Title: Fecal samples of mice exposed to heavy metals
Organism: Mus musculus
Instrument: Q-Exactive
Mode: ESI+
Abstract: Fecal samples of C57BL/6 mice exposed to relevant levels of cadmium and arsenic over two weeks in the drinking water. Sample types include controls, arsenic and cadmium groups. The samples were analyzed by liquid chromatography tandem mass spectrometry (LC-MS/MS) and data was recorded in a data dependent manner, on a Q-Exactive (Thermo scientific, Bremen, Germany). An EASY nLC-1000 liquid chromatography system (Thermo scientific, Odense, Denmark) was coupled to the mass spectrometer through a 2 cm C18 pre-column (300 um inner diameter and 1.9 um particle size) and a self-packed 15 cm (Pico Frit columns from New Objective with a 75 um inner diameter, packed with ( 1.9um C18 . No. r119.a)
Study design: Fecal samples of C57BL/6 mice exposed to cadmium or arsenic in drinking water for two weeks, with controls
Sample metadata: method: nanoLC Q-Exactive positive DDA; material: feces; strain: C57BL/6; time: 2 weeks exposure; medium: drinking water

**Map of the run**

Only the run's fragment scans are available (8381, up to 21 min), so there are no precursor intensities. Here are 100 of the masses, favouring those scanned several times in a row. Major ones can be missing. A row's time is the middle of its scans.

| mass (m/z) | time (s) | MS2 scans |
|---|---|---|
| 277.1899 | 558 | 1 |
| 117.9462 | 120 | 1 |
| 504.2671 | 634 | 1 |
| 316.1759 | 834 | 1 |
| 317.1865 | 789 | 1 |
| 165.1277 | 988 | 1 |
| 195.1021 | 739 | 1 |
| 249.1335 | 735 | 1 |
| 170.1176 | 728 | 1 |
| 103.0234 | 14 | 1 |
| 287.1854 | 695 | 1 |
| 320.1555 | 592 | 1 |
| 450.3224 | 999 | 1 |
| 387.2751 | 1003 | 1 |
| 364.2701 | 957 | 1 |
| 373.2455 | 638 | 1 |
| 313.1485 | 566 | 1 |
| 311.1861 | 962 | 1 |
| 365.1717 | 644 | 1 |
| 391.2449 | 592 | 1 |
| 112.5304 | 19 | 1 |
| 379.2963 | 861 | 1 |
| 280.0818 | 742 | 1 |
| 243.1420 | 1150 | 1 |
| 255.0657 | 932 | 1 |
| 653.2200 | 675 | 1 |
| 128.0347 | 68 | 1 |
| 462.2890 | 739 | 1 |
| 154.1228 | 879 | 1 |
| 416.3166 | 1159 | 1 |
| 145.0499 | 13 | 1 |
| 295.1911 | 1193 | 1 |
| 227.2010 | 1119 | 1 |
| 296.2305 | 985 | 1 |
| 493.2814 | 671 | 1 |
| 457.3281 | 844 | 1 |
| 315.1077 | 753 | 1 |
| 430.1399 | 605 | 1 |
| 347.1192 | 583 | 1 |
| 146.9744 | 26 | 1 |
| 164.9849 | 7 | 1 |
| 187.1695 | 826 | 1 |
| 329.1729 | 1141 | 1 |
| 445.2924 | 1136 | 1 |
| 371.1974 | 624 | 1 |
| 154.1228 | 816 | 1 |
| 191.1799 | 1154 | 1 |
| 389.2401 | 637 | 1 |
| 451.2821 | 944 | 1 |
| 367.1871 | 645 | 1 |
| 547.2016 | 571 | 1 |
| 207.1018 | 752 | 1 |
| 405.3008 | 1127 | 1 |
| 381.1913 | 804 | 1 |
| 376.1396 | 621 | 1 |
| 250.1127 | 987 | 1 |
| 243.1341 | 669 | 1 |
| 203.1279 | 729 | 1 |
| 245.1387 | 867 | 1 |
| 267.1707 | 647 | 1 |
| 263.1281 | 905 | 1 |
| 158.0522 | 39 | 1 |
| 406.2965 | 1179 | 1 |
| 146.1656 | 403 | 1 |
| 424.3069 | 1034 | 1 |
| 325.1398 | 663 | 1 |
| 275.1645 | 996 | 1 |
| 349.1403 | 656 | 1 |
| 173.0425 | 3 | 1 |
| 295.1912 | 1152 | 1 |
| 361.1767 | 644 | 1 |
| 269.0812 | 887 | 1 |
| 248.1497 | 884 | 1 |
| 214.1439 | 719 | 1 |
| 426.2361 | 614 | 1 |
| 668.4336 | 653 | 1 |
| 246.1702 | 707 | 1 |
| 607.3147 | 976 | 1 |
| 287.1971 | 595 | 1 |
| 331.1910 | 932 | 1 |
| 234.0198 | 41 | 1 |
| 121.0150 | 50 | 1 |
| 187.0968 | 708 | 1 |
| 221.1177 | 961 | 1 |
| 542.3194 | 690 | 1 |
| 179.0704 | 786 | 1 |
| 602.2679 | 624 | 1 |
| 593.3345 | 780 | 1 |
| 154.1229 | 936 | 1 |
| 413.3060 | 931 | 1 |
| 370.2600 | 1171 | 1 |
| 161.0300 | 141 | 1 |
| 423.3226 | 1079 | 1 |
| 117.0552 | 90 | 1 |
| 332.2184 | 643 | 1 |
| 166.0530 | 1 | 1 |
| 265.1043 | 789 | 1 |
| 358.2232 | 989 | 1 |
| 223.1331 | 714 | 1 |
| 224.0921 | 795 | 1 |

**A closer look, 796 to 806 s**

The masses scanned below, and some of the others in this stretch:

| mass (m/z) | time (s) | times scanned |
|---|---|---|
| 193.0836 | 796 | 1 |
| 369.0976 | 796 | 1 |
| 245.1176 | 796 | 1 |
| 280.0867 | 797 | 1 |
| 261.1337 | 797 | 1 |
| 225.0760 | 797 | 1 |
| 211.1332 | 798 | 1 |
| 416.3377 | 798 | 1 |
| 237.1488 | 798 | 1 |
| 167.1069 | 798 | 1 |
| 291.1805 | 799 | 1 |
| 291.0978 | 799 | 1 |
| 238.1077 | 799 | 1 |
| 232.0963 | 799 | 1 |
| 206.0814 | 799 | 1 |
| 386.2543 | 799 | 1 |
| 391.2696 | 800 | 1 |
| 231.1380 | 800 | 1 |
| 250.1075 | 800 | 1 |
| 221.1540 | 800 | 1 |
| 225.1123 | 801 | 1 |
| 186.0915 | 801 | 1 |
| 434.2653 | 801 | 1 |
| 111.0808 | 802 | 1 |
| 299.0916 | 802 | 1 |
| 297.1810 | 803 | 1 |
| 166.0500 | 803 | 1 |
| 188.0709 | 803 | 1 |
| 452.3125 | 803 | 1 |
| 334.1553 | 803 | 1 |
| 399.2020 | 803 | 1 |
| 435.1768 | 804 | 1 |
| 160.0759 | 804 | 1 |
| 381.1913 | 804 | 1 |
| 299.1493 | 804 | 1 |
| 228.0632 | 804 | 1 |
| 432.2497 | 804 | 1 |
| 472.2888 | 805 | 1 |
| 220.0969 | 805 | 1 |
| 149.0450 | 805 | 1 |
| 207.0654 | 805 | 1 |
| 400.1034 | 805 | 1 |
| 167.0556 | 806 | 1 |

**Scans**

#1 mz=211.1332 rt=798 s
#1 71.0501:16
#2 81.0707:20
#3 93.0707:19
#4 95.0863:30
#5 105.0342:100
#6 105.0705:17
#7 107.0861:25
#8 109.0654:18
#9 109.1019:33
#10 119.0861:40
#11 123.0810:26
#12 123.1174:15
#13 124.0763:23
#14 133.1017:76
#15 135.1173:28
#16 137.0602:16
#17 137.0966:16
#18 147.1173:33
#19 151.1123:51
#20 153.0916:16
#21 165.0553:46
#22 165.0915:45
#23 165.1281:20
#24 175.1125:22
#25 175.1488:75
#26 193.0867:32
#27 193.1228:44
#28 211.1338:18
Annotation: Ion C12H19O3+, likely [M+H]+ of C12H18O3; structure open.
Peak assignments: 71.0501: C4H7O+; 81.0707: C6H9+; 93.0707: C7H9+; 95.0863: C7H11+; 105.0342: C7H5O+; 105.0705: C8H9+; 107.0861: C8H11+; 109.0654: C7H9O+; 109.1019: C8H13+; 119.0861: C9H11+; 123.0810: C8H11O+; 123.1174: C9H15+; 133.1017: C10H13+; 135.1173: C10H15+; 137.0602: C8H9O2+; 137.0966: C9H13O+; 147.1173: C11H15+; 151.1123: C10H15O+; 153.0916: C9H13O2+; 165.0915: C10H13O2+; 165.1281: C11H17O+; 175.1125: C12H15O+; 193.1228: C12H17O2+; 211.1338: C12H19O3+ (precursor)

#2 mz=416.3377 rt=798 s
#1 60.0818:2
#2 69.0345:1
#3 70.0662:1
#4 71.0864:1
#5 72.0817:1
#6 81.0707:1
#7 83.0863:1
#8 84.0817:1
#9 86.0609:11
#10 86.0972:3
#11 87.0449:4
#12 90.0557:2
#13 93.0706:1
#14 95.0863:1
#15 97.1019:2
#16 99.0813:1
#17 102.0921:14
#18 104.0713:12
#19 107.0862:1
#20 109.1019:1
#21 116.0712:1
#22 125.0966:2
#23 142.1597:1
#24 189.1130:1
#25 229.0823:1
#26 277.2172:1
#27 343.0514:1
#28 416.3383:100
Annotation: Formula candidates: C23H46NO5+ 0.84. Assuming C23H46NO5+: fragment formulas: 189.1130 C9H17O4+, 142.1597 C9H20N+, 125.0966 C8H13O+, 116.0712 C5H10NO2+, 109.1019 C8H13+, 107.0862 C8H11+, 104.0713 C4H10NO2+, 102.0921 C5H12NO+, 99.0813 C6H11O+, 97.1019 C7H13+, 95.0863 C7H11+, 93.0706 C7H9+, 90.0557 C3H8NO2+, 87.0449 C4H7O2+, 86.0972 C5H12N+, 86.0609 C4H8NO+, 84.0817 C5H10N+, 83.0863 C6H11+, 81.0707 C6H9+, 72.0817 C4H10N+, 71.0864 C5H11+, 70.0662 C4H8N+, 69.0345 C4H5O+, 60.0818 C3H10N+. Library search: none.

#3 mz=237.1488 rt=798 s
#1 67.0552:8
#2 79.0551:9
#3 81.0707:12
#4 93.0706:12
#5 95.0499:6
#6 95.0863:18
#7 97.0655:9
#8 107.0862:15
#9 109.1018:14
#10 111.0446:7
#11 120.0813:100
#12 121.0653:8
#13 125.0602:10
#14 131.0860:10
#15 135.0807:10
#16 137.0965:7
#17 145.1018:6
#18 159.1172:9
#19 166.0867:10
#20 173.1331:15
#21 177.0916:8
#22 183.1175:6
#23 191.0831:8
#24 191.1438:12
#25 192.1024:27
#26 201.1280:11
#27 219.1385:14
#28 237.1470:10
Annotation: Neutral losses: H2O to 219.1385, 2 H2O to 201.1280, CH2O2 to 191.1438, CH2O2 + H2O to 173.1331. By mass alone: 173.1331 C13H17+, 159.1172 C12H15+, 145.1018 C11H13+, 131.0860 C10H11+, 125.0602 C7H9O2+, 121.0653 C8H9O+, 111.0446 C6H7O2+, 109.1018 C8H13+, 107.0862 C8H11+, 97.0655 C6H9O+, 95.0863 C7H11+, 95.0499 C6H7O+, 93.0706 C7H9+, 81.0707 C6H9+, 79.0551 C6H7+, 67.0552 C5H7+. No formula scored well. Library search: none.

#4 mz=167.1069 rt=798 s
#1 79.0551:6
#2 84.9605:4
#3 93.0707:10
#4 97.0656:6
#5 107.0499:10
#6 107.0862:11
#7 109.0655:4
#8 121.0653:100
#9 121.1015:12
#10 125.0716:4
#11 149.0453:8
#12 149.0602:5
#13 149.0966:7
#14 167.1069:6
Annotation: Ion C10H15O2+, likely [M+H]+ of C10H14O2; structure open.
Peak assignments: 79.0551: C6H7+; 93.0707: C7H9+; 97.0656: C6H9O+; 107.0499: C7H7O+; 107.0862: C8H11+; 109.0655: C7H9O+; 121.0653: C8H9O+; 121.1015: C9H13+; 149.0966: C10H13O+; 167.1069: C10H15O2+ (precursor)

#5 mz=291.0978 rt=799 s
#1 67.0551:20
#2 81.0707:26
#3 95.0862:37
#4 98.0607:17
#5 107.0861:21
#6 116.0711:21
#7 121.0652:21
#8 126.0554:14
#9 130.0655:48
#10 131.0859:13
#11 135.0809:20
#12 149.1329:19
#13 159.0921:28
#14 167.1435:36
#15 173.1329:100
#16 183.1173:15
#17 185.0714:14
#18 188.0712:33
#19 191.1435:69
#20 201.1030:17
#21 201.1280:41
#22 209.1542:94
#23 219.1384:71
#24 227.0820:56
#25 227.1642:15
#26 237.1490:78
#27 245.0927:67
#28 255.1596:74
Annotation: Composition C14H15N2O5+; not identified further. A better scan would help confirm this. Some main peaks are unassigned, so the spectrum may be mixed.

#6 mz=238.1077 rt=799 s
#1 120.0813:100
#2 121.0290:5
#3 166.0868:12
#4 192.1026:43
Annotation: Ion C12H16NO4+, likely [M+H]+ of C12H15NO4; structure open.
Peak assignments: 120.0813: C8H10N+; 121.0290: C7H5O2+; 166.0868: C9H12NO2+; 192.1026: C11H14NO2+
Structure candidates for C12H15NO4 [M+H]+, most likely first: N-lactoyl-phenylalanine, CC(O)C(=O)NC(Cc1ccccc1)C(=O)O 0.21; not listed 0.79

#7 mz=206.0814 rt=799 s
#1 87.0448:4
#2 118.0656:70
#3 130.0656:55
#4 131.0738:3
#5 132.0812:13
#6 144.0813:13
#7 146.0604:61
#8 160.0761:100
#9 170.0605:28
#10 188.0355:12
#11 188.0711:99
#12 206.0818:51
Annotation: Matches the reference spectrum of Indolelactic acid. Formula C11H11NO3, ion [M+H]+, structure O=C(O)C(O)Cc1c[nH]c2ccccc12.
Peak assignments: 118.0656: C8H8N+; 130.0656: C9H8N+ indolylmethyl (quinolinium); 132.0812: C9H10N+; 144.0813: C10H10N+; 146.0604: C9H8NO+; 160.0761: C10H10NO+; 170.0605: C11H8NO+; 188.0711: C11H10NO2+; 206.0818: C11H12NO3+ (precursor)

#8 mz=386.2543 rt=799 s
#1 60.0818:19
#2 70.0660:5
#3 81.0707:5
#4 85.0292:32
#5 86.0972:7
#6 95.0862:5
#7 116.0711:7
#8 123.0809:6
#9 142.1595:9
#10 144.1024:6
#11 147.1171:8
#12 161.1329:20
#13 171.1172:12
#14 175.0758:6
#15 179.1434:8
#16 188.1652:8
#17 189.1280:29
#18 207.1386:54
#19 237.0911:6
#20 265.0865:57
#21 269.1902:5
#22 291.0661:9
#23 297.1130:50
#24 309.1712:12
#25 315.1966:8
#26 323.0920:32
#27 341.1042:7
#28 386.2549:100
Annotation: [M+H]+ of CAR 13:2;O2, C20H35NO6 (rule-based lipid annotation).
Peak assignments: 60.0818: C3H10N+; 70.0660: C4H8N+; 81.0707: C6H9+; 85.0292: C4H5O2+; 86.0972: C5H12N+; 95.0862: C7H11+; 116.0711: C5H10NO2+; 123.0809: C8H11O+; 142.1595: C9H20N+; 144.1024: C7H14NO2+; 147.1171: C11H15+; 161.1329: C12H17+; 171.1172: C13H15+; 175.0758: C11H11O2+; 179.1434: C12H19O+; 188.1652: C10H22NO2+; 189.1280: C13H17O+; 207.1386: C13H19O2+; 309.1712: C17H25O5+; 315.1966: C20H27O3+; 386.2549: C20H36NO6+ (precursor)

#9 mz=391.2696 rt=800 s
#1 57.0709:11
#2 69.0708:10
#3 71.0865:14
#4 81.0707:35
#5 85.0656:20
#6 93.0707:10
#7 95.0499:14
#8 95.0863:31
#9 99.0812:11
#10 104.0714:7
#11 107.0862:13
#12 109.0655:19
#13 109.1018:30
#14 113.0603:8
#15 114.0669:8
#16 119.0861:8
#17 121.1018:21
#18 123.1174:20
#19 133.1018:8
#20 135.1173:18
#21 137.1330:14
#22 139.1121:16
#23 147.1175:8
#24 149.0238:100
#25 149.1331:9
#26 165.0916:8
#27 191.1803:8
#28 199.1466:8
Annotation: By mass alone: 149.1331 C11H17+, 147.1175 C11H15+, 137.1330 C10H17+, 135.1173 C10H15+, 133.1018 C10H13+, 123.1174 C9H15+, 121.1018 C9H13+, 119.0861 C9H11+, 114.0669 C4H8N3O+, 113.0603 C6H9O2+, 109.1018 C8H13+, 109.0655 C7H9O+, 107.0862 C8H11+, 104.0714 C4H10NO2+, 99.0812 C6H11O+, 95.0863 C7H11+, 95.0499 C6H7O+, 93.0707 C7H9+, 85.0656 C5H9O+, 81.0707 C6H9+, 71.0865 C5H11+, 69.0708 C5H9+. No formula scored well. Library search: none.

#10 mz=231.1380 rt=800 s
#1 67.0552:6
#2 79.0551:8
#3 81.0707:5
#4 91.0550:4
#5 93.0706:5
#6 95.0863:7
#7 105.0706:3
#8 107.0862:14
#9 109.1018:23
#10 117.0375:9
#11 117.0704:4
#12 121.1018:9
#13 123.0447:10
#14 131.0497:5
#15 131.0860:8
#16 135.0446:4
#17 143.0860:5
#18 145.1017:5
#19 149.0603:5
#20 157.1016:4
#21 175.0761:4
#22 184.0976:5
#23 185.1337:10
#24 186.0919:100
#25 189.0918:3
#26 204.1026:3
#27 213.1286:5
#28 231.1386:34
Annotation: Composition C15H19O2+; not identified further. A better scan would help confirm this. Some main peaks are unassigned, so the spectrum may be mixed.

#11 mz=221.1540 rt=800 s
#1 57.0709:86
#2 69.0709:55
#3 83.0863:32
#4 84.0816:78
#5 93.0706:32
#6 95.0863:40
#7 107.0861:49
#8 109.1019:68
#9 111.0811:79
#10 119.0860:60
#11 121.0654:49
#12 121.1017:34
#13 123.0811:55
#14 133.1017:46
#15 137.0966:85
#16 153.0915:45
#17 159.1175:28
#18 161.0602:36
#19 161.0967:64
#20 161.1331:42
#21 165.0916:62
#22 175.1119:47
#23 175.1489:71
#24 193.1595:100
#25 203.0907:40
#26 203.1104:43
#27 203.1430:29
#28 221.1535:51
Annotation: The ion at 111.0811 would be the monomer if this is a proton-bound dimer. Neutral losses: CO to 193.1595, CH2O2 to 175.1489, C2H6O to 175.1119, C4H8 to 165.0916. By mass alone: 161.1331 C12H17+, 159.1175 C12H15+, 137.0966 C9H13O+, 133.1017 C10H13+, 123.0811 C8H11O+, 121.1017 C9H13+, 121.0654 C8H9O+, 119.0860 C9H11+, 111.0811 C7H11O+, 109.1019 C8H13+, 107.0861 C8H11+, 95.0863 C7H11+, 93.0706 C7H9+, 84.0816 C5H10N+, 83.0863 C6H11+, 69.0709 C5H9+. Commonly read as 84.0816 (lysine or pipecolate immonium), though other structures fit. No formula scored well. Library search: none.

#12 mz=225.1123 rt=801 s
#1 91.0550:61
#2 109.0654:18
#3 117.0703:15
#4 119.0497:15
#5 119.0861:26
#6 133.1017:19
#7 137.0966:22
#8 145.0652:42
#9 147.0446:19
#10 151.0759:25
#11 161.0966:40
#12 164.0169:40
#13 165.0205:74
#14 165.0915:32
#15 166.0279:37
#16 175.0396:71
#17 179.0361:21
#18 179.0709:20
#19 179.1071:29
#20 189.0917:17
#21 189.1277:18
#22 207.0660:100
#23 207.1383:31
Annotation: Ion formula probably C12H17O4+.
Peak assignments: 91.0550: C7H7+; 109.0654: C7H9O+; 117.0703: C9H9+; 119.0497: C8H7O+; 119.0861: C9H11+; 133.1017: C10H13+; 137.0966: C9H13O+; 145.0652: C10H9O+; 147.0446: C9H7O2+; 151.0759: C9H11O2+; 161.0966: C11H13O+; 165.0915: C10H13O2+; 179.0709: C10H11O3+; 179.1071: C11H15O2+; 189.0917: C12H13O2+
Structure candidates for C12H16O4 [M+H]+, most likely first: Senkyunolide-H, CCCC=C1OC(=O)C2=C1CCC(O)C2O 0.11; 2-Hydroxy-4'-(2-hydroxyethoxy)-2-methylpropiophenone, CC(C)(O)C(=O)c1ccc(OCCO)cc1 0.03; not listed 0.86

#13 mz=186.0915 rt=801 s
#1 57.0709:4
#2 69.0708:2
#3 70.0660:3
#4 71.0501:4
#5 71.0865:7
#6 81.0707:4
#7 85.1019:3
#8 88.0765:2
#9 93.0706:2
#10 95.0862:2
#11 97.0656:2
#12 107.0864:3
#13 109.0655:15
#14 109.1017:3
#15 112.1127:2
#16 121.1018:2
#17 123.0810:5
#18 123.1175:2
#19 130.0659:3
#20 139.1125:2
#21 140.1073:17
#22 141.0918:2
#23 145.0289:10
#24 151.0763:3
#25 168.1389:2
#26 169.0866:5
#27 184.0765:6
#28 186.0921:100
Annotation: By mass alone: 130.0659 C9H8N+, 123.1175 C9H15+, 123.0810 C8H11O+, 121.1018 C9H13+, 112.1127 C7H14N+, 109.1017 C8H13+, 109.0655 C7H9O+, 107.0864 C8H11+, 97.0656 C6H9O+, 95.0862 C7H11+, 93.0706 C7H9+, 81.0707 C6H9+, 71.0865 C5H11+, 71.0501 C4H7O+, 70.0660 C4H8N+, 69.0708 C5H9+. Commonly read as 130.0659 (indole methylene), 70.0660 (proline immonium), though other structures fit. No formula scored well. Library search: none.

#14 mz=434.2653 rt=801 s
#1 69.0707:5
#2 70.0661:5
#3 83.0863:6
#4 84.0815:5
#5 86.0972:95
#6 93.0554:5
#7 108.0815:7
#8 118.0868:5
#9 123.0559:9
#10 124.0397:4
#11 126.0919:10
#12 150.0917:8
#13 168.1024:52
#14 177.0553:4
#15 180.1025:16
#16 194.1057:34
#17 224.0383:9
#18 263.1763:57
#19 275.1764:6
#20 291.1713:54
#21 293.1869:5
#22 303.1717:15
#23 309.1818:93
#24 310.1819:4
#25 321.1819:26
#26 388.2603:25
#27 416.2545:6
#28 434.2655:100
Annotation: Composition C23H36N3O5+; not identified further.
Peak assignments: 69.0707: C5H9+; 70.0661: C4H8N+; 83.0863: C6H11+; 84.0815: C5H10N+; 86.0972: C5H12N+; 93.0554: C3H9O3+; 108.0815: C7H10N+; 118.0868: C5H12NO2+; 123.0559: C6H7N2O+; 124.0397: C6H6NO2+; 126.0919: C7H12NO+; 150.0917: C9H12NO+; 168.1024: C9H14NO2+; 177.0553: C10H9O3+; 180.1025: C10H14NO2+; 194.1057: C10H14N2O2+•; 263.1763: C15H23N2O2+; 275.1764: C16H23N2O2+; 291.1713: C16H23N2O3+; 293.1869: C16H25N2O3+; 303.1717: C17H23N2O3+; 309.1818: C16H25N2O4+; 310.1819: C20H24NO2+; 321.1819: C17H25N2O4+; 388.2603: C22H34N3O3+; 434.2655: C23H36N3O5+ (precursor)

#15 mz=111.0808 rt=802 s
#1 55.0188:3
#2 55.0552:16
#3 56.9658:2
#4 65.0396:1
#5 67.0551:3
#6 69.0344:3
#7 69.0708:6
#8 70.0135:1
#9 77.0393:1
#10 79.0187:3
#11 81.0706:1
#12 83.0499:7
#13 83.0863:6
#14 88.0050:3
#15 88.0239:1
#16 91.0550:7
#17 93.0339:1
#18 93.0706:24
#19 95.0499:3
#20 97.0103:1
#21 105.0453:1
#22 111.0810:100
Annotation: Ion C7H11O+, likely [M+H]+ of C7H10O; structure open.
Peak assignments: 55.0188: C3H3O+; 55.0552: C4H7+; 65.0396: C5H5+; 67.0551: C5H7+; 69.0344: C4H5O+; 69.0708: C5H9+; 81.0706: C6H9+; 83.0499: C5H7O+; 83.0863: C6H11+; 93.0706: C7H9+; 95.0499: C6H7O+; 111.0810: C7H11O+ (precursor)

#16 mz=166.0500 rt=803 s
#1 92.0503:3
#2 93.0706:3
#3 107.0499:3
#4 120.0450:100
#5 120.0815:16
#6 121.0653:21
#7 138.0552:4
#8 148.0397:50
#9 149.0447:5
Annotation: Ion C8H8NO3+, likely [M+H]+ of C8H7NO3; structure open.
Peak assignments: 120.0450: C7H6NO+; 148.0397: C8H6NO2+
Structure candidates for C8H7NO3 [M+H]+, most likely first: Formylanthranilic acid, O=CNc1ccccc1C(=O)O 0.46; Isatinic acid, Nc1ccccc1C(=O)C(=O)O 0.11; 2-Hydroxy-4H-benzo[1,4]oxazin-3-one, O=C1Nc2ccccc2OC1O 0.09; not listed 0.34

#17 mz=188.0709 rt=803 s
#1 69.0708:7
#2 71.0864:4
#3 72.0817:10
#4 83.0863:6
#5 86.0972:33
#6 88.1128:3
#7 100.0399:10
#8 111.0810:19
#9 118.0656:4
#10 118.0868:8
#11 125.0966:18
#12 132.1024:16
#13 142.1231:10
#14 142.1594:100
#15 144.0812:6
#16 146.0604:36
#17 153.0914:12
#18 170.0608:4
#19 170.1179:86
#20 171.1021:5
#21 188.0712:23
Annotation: Composition C11H10NO2+; not identified further. A better scan would help confirm this. Some main peaks are unassigned, so the spectrum may be mixed.

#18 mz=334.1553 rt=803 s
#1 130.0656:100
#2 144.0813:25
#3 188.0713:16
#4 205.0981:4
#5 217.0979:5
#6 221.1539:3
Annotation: C20H19N3O2, [M+H]+, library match (level 2). SMILES O=C(O)C(Cc1c[nH]c2ccccc12)NCc1c[nH]c2ccccc12.
Peak assignments: 130.0656: C9H8N+ indolylmethyl (quinolinium); 144.0813: C10H10N+; 188.0713: C11H10NO2+; 205.0981: C11H13N2O2+; 217.0979: C12H13N2O2+

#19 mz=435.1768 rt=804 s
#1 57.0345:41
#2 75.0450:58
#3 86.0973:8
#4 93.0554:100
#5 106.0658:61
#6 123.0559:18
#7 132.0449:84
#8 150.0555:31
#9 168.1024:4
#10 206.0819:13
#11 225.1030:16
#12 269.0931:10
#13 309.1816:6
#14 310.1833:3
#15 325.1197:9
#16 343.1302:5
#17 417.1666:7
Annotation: Ion C21H27N2O8+, likely [M+H]+ of C21H26N2O8; structure open.
Peak assignments: 57.0345: C3H5O+; 75.0450: C3H7O2+; 86.0973: C5H12N+; 93.0554: C3H9O3+; 106.0658: C7H8N+; 123.0559: C6H7N2O+; 132.0449: C8H6NO+; 150.0555: C8H8NO2+; 168.1024: C9H14NO2+; 206.0819: C11H12NO3+; 225.1030: C14H13N2O+; 269.0931: C15H13N2O3+; 325.1197: C18H17N2O4+; 343.1302: C18H19N2O5+; 417.1666: C21H25N2O7+
Structure candidates for C21H26N2O8 [M+H]+, most likely first: O=C(Nc1ccc(Cc2ccc(NC(=O)OCC(O)CO)cc2)cc1)OCC(O)CO (in silico) 0.20; O=C(Nc1ccc(Cc2ccc(NC(=O)OC(CO)CO)cc2)cc1)OC(CO)CO 0.03; not listed 0.77

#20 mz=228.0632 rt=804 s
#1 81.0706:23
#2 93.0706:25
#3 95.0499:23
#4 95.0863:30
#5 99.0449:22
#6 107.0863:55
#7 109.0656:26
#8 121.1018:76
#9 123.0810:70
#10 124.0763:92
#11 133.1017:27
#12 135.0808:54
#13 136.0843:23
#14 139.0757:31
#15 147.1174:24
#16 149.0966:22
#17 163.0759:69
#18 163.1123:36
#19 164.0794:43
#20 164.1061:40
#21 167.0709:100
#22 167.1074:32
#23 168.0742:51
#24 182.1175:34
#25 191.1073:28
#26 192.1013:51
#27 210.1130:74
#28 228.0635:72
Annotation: Comes out with scan 7, and together they fit one molecule, C11H11NO3, as [M+H]+ there and [M+Na]+ here. That would make the ion C11H11NNaO3+.

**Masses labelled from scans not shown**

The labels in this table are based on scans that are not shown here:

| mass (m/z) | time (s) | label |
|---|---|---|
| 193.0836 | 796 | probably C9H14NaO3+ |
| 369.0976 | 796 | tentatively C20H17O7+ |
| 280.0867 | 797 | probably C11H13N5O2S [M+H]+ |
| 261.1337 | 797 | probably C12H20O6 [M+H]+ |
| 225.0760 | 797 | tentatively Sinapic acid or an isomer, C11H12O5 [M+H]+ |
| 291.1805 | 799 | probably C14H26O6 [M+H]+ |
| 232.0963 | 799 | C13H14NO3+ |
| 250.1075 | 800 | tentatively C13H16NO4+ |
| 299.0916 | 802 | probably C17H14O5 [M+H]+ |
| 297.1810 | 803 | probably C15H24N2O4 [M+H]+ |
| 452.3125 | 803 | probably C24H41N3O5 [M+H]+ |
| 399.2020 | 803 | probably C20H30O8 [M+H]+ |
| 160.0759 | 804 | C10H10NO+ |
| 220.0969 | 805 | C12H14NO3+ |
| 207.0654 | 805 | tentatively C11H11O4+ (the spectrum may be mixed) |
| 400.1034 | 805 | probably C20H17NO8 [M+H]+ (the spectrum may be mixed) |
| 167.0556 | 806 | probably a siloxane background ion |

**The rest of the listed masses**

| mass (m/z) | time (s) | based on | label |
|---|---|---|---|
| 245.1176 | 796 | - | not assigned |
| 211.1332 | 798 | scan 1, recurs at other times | probably C12H18O3 [M+H]+ (perhaps background, or a peak's tail) |
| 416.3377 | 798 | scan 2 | not assigned |
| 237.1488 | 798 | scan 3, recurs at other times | not assigned (perhaps background, or a peak's tail) |
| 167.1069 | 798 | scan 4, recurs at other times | probably C10H14O2 [M+H]+ (perhaps background, or a peak's tail) |
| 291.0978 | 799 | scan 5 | probably C14H15N2O5+ (the spectrum may be mixed) |
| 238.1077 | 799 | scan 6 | probably C12H15NO4 [M+H]+ |
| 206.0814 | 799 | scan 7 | putatively Indolelactic acid, C11H11NO3 [M+H]+ |
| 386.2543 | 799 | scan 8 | CAR 13:2;O2, C20H35NO6 [M+H]+ |
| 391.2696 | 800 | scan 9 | not assigned |
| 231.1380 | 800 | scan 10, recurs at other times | probably C15H19O2+ (the spectrum may be mixed) (perhaps background, or a peak's tail) |
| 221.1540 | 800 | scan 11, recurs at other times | not assigned (perhaps background, or a peak's tail) |
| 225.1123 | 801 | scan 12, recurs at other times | tentatively C12H17O4+ (perhaps background, or a peak's tail) |
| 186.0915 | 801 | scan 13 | not assigned |
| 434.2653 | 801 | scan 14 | C23H36N3O5+ |
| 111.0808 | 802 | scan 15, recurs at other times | probably C7H10O [M+H]+ (perhaps background, or a peak's tail) |
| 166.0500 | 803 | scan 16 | probably C8H7NO3 [M+H]+ |
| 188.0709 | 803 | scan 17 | probably C11H10NO2+ (the spectrum may be mixed) |
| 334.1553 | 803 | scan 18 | putatively O=C(O)C(Cc1c[nH]c2ccccc12)NCc1c[nH]c2ccccc12, C20H19N3O2 [M+H]+ |
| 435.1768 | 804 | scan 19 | probably C21H26N2O8 [M+H]+ |
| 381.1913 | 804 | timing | probably [M+H-H2O]+ of the molecule that gives 399.2020 (C20H30O8) |
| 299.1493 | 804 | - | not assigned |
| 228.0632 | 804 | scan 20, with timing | probably [M+Na]+ of the molecule that gives 206.0814 (putatively Indolelactic acid) |
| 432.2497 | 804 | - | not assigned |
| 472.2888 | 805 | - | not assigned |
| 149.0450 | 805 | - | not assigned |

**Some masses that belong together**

- At 799 s, 2 masses probably come from one molecule, putatively Indolelactic acid (C11H11NO3): 206.0814 [M+H]+ and 228.0632 [M+Na]+.
- At 803 s, 2 masses probably come from one molecule, C20H30O8: 399.2020 [M+H]+ and 381.1913 [M+H-H2O]+.